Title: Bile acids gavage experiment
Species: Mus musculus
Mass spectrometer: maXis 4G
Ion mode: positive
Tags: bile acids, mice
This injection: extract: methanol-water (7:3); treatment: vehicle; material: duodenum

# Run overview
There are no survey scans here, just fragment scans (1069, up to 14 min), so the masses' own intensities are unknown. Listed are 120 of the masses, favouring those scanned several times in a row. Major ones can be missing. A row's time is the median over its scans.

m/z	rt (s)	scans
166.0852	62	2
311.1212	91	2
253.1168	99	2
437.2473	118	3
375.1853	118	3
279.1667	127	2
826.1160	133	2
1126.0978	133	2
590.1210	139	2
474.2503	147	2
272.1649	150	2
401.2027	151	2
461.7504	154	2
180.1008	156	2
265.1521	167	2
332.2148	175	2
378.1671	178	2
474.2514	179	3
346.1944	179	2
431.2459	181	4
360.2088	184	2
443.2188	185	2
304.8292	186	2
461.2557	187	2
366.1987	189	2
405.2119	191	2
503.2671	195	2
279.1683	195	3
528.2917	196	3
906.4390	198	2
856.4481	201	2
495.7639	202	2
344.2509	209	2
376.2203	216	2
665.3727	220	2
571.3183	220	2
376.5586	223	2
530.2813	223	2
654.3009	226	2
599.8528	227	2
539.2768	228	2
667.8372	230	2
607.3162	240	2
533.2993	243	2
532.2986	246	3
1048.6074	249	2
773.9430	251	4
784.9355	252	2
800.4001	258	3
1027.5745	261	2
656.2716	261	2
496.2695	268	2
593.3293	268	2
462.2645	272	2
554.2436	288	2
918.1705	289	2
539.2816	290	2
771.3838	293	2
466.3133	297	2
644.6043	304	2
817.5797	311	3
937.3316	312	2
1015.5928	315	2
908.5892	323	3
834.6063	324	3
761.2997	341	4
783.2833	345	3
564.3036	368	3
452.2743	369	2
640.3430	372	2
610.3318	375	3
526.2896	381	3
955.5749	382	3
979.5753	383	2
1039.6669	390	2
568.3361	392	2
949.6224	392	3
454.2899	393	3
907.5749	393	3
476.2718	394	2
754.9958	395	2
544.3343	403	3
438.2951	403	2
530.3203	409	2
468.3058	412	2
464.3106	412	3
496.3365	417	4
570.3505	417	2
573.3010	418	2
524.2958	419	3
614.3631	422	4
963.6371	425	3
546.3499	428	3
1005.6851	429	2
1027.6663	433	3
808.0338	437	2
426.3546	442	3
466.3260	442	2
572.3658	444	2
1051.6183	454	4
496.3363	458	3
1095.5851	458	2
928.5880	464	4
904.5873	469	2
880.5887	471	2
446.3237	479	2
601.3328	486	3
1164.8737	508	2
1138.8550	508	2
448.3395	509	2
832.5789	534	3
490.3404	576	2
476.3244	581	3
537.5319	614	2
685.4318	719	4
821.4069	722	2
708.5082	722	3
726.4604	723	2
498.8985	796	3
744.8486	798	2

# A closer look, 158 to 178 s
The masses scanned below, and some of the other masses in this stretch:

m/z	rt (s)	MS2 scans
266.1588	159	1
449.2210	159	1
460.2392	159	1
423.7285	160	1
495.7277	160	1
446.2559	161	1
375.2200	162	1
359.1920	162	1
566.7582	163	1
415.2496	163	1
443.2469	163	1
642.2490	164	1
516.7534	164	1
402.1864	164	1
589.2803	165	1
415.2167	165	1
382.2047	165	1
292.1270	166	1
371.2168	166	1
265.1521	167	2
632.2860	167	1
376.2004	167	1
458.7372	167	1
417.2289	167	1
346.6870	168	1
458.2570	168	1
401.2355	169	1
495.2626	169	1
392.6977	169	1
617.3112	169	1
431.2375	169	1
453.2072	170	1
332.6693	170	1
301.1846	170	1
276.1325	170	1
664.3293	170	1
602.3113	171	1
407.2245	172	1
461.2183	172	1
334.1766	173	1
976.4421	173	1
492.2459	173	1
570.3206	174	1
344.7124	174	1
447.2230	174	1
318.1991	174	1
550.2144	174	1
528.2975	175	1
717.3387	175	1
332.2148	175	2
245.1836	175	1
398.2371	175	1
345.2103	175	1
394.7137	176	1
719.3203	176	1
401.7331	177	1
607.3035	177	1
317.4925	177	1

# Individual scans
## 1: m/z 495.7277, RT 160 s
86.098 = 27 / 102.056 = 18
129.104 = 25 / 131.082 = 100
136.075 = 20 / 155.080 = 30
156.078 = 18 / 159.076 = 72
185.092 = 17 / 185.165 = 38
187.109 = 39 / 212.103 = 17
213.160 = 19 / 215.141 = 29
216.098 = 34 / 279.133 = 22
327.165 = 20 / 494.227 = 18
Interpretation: By mass alone: 159.076 C6H11N2O3+.

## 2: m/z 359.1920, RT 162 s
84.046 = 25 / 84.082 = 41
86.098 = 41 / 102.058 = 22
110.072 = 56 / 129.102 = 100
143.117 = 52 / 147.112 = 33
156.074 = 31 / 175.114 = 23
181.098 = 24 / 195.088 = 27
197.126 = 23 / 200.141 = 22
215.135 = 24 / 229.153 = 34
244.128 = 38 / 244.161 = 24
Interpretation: By mass alone: 147.112 C6H15N2O2+, 84.082 C5H10N+.

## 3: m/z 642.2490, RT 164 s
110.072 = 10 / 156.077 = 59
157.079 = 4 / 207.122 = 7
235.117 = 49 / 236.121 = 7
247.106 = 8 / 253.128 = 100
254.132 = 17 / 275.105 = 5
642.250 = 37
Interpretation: C29H36N7O10+; most likely C29H35N7O10 as [M+H]+. No structure assigned. (p = 0.98).
Candidates for C29H35N7O10 [M+H]+, with the chance of each: 22% O=C(O)CC(NC(=O)C(Cc1ccc(O)cc1)NC(=O)C1CCC(=O)N1)C(=O)N1CCCC1C(=O)NC(Cc1cnc[nH]1)C(=O)O (in silico) | 78% other
Annotated peaks: 156.077: C6H10N3O2+ | 235.117: C10H19O6+ | 253.128: C10H21O7+ | 275.105: C15H11N6+ | 642.250: C29H36N7O10+ precursor

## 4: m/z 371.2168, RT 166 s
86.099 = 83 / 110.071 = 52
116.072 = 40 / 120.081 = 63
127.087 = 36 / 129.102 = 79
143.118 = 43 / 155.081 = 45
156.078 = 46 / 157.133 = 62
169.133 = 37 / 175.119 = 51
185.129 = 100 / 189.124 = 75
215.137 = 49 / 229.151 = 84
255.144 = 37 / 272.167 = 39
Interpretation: By mass alone: 127.087 C6H11N2O+, 120.081 C8H10N+, 110.071 C5H8N3+.

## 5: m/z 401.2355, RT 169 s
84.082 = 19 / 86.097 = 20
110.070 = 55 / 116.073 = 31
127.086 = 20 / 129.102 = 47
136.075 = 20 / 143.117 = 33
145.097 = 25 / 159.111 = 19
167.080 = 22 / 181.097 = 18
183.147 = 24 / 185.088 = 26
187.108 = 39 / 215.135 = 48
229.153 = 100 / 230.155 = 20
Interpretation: By mass alone: 145.097 C6H13N2O2+.

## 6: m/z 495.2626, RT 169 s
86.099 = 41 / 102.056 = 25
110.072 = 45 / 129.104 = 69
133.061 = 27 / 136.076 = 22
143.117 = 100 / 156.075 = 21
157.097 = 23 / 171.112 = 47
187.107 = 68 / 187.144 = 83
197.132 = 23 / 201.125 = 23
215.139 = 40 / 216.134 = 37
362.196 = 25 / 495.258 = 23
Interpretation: By mass alone: 136.076 C8H10NO+.

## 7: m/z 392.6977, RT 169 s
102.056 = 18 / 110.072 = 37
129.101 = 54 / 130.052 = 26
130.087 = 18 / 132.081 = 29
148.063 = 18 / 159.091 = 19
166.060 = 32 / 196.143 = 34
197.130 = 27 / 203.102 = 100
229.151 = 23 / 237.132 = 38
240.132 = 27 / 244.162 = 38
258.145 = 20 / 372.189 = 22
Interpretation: By mass alone: 132.081 C9H10N+, 130.087 C6H12NO2+, 102.056 C4H8NO2+.

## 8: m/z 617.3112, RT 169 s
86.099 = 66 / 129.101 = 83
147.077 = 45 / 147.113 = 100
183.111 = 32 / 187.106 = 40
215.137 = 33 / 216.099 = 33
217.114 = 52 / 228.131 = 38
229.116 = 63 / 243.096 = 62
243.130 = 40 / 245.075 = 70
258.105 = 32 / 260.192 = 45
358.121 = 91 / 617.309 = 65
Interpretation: By mass alone: 147.113 C6H15N2O2+.

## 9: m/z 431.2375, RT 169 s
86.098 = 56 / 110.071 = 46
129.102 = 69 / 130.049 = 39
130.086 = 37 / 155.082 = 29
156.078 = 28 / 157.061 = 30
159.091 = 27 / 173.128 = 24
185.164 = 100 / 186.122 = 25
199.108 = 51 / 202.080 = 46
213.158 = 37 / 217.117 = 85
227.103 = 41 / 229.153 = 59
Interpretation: By mass alone: 159.091 C10H11N2+, 130.049 C5H8NO3+, 110.071 C5H8N3+.

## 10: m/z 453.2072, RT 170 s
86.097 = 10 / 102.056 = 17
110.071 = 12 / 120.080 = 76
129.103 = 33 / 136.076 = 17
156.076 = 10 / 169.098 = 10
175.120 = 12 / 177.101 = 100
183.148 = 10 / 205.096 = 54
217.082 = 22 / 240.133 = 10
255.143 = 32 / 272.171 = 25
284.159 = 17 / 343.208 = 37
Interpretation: By mass alone: 156.076 C6H10N3O2+, 136.076 C8H10NO+, 120.080 C8H10N+, 110.071 C5H8N3+, 102.056 C4H8NO2+, 86.097 C5H12N+.

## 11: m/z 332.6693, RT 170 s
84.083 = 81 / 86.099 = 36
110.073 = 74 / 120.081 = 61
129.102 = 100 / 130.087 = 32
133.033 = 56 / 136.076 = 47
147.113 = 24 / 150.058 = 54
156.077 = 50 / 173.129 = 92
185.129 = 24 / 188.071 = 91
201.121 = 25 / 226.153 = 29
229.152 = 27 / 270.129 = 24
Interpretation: By mass alone: 120.081 C8H10N+.

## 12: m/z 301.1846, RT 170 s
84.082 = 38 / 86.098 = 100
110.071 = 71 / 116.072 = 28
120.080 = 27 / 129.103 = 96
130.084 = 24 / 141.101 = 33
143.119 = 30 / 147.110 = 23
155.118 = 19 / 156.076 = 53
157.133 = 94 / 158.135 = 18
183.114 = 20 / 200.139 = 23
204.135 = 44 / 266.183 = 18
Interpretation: Unassigned.

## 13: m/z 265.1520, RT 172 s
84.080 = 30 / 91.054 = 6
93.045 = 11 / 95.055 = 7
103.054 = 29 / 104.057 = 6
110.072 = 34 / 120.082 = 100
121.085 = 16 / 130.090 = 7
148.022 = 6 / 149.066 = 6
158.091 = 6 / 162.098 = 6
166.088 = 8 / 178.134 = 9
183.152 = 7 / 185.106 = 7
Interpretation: C14H21N2O3+; most likely C14H20N2O3 as [M+H]+. No structure assigned.

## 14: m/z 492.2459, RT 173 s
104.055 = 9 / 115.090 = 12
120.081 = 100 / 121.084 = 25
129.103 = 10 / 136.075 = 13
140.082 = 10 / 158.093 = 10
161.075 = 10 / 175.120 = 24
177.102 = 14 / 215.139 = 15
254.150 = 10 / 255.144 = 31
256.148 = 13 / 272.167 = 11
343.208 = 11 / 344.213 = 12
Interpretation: Ion formula probably C28H34N3O5+. This scan alone may not settle the call. (p = 0.74).
Annotated peaks: 120.081: C8H10N+ | 136.075: C8H10NO+ | 140.082: C6H10N3O+ | 158.093: C6H12N3O2+ | 177.102: C10H13N2O+ | 215.139: C10H19N2O3+ | 254.150: C12H20N3O3+

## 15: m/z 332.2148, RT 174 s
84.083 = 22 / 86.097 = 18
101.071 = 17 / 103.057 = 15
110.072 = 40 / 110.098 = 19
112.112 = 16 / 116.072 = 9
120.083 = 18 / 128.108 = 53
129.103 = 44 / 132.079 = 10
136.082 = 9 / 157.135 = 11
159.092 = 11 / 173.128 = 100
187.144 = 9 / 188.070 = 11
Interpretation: C15H30N3O5+; most likely C15H29N3O5 as [M+H]+. No structure assigned. This scan alone may not settle the call. (p = 0.89).
Candidates for C15H29N3O5 [M+H]+, with the chance of each: 11% Thr-Val-Leu, CC(C)CC(NC(=O)C(NC(=O)C(N)C(C)O)C(C)C)C(=O)O | 6% Thr-Val-Ile, CCC(C)C(NC(=O)C(NC(=O)C(N)C(C)O)C(C)C)C(=O)O | 83% other
Annotated peaks: 86.097: C5H12N+ | 101.071: C4H9N2O+ | 112.112: C7H14N+ | 128.108: C7H14NO+ | 159.092: C10H11N2+ | 173.128: C8H17N2O2+ | 187.144: C9H19N2O2+

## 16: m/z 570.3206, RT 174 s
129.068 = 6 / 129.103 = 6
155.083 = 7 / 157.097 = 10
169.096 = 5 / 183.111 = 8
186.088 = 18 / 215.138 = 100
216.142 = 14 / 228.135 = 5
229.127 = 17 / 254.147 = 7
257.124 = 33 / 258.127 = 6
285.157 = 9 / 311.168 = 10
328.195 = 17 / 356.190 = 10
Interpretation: C25H44N7O8+; most likely C25H43N7O8 as [M+H]+. No structure assigned. (p = 0.73).
Annotated peaks: 157.097: C7H13N2O2+ | 169.096: C8H13N2O2+ | 186.088: C7H12N3O3+ | 229.127: C7H15N7O2+• | 311.168: C9H23N6O6+ | 356.190: C10H26N7O7+

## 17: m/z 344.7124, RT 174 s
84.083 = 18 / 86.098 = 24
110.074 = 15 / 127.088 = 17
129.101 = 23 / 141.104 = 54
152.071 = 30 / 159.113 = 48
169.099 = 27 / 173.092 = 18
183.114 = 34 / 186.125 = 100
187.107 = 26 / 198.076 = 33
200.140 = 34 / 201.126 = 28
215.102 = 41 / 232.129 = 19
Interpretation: Unknown.

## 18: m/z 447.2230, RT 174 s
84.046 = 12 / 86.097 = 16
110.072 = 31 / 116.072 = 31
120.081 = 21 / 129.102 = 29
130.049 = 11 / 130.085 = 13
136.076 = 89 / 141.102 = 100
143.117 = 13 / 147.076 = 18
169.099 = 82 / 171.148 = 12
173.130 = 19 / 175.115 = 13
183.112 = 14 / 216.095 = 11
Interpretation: Tentative formulas, best first: C19H33N6NaO3P+, score 0.18. By mass alone: 147.076 C5H11N2O3+, 141.102 C7H13N2O+, 136.076 C8H10NO+, 130.049 C5H8NO3+, 120.081 C8H10N+.

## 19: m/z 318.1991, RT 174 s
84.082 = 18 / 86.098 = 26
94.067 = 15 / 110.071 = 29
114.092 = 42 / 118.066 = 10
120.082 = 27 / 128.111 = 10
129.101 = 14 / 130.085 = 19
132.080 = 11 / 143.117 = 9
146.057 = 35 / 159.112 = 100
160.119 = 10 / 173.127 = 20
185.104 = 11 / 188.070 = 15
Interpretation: Ion formula probably C14H28N3O5+. This scan alone may not settle the call.

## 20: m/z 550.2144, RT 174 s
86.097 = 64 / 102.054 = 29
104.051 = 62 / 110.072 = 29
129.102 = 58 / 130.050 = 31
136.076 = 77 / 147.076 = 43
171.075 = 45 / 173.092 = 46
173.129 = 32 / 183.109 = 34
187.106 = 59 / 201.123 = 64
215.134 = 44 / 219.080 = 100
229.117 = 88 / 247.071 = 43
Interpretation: By mass alone: 173.129 C8H17N2O2+, 173.092 C7H13N2O3+, 147.076 C5H11N2O3+, 136.076 C8H10NO+, 130.050 C5H8NO3+, 102.054 C4H8NO2+.

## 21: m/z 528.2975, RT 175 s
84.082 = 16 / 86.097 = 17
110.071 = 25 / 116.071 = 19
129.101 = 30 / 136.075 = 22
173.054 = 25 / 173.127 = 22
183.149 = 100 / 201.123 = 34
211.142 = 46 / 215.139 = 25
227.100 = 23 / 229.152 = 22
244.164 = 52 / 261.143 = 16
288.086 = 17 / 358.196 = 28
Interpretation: By mass alone: 116.071 C5H10NO2+, 110.071 C5H8N3+, 86.097 C5H12N+.

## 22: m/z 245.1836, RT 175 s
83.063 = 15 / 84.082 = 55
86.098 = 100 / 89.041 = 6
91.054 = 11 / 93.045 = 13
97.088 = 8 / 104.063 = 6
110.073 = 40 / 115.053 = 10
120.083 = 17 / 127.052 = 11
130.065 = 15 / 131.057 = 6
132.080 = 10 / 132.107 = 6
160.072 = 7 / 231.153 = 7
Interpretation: Ion formula probably C12H25N2O3+. This scan alone may not settle the call.

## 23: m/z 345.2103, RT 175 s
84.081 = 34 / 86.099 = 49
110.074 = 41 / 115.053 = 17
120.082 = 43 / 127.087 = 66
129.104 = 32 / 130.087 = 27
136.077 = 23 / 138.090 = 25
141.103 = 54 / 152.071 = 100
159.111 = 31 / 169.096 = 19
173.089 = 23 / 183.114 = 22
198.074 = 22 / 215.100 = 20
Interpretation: C15H29N4O5+; most likely C15H28N4O5 as [M+H]+. No structure assigned. This scan alone may not settle the call. (p = 0.85).
Candidates for C15H28N4O5 [M+H]+, with the chance of each: 5% Asn-Leu-Val, CC(C)CC(NC(=O)C(N)CC(N)=O)C(=O)NC(C(=O)O)C(C)C | 4% Asn-Val-Leu, CC(C)CC(NC(=O)C(NC(=O)C(N)CC(N)=O)C(C)C)C(=O)O | 3% Leu-Asn-Val, CC(C)CC(N)C(=O)NC(CC(N)=O)C(=O)NC(C(=O)O)C(C)C | 88% other
Annotated peaks: 84.081: C5H10N+ | 127.087: C6H11N2O+ | 138.090: C6H10N4+• | 141.103: C7H13N2O+ | 152.071: C8H10NO2+ | 198.074: C7H10N4O3+•

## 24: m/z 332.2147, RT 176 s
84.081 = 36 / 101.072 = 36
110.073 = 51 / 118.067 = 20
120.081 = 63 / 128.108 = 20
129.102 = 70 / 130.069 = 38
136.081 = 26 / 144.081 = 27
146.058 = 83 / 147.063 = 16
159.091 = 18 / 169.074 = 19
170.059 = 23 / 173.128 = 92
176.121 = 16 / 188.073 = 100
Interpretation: Ion formula probably C15H30N3O5+. This scan alone may not settle the call.

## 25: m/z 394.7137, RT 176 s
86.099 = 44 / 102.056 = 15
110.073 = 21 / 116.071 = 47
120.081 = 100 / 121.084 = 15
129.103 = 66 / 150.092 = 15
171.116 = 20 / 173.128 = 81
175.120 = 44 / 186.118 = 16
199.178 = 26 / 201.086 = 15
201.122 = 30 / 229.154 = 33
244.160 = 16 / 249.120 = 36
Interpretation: By mass alone: 150.092 C9H12NO+, 120.081 C8H10N+, 116.071 C5H10NO2+.

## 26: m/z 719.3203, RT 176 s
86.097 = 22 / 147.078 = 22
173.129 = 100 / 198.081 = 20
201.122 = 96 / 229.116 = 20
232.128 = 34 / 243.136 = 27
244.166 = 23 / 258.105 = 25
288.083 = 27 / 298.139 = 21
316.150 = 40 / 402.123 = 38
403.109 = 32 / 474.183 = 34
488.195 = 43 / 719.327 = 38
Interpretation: Formula only (level 4): C37H41F3N8O4, [M+H]+.
Annotated peaks: 86.097: C5H12N+ | 173.129: C8H17N2O2+ | 232.128: C9H18N3O4+ | 244.166: C11H22N3O3+ | 719.327: C37H42F3N8O4+ precursor

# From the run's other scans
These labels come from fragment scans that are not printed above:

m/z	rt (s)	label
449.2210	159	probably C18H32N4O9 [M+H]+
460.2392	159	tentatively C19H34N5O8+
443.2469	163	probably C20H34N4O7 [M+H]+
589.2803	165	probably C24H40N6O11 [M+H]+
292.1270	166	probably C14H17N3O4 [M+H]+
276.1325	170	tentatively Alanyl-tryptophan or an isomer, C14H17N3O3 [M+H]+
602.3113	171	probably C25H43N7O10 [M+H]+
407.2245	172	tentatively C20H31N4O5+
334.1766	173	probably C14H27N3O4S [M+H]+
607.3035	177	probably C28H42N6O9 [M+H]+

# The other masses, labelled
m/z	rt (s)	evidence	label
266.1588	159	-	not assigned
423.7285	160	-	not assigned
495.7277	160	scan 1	not assigned
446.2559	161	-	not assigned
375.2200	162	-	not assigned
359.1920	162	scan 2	not assigned
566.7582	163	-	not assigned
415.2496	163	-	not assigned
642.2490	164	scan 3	probably C29H35N7O10 [M+H]+
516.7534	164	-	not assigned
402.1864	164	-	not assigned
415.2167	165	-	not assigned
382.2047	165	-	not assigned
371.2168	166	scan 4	not assigned
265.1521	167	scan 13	probably C14H20N2O3 [M+H]+
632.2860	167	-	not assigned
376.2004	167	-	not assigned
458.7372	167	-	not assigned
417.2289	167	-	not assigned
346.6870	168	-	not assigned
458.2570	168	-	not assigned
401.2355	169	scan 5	not assigned
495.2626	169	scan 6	not assigned
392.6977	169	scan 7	not assigned
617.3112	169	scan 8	not assigned
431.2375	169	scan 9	not assigned
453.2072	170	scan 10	not assigned
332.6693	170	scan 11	not assigned
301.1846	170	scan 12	not assigned
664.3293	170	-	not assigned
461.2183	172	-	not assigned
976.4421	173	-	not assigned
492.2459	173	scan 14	tentatively C28H34N3O5+
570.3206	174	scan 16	probably C25H43N7O8 [M+H]+
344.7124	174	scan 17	not assigned
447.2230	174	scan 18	not assigned
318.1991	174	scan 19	tentatively C14H28N3O5+
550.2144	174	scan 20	not assigned
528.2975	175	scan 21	not assigned
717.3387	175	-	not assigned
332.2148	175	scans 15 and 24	probably C15H29N3O5 [M+H]+
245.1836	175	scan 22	tentatively C12H25N2O3+
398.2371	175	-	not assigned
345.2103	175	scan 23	probably C15H28N4O5 [M+H]+
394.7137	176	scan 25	not assigned
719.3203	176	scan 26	probably C37H41F3N8O4 [M+H]+
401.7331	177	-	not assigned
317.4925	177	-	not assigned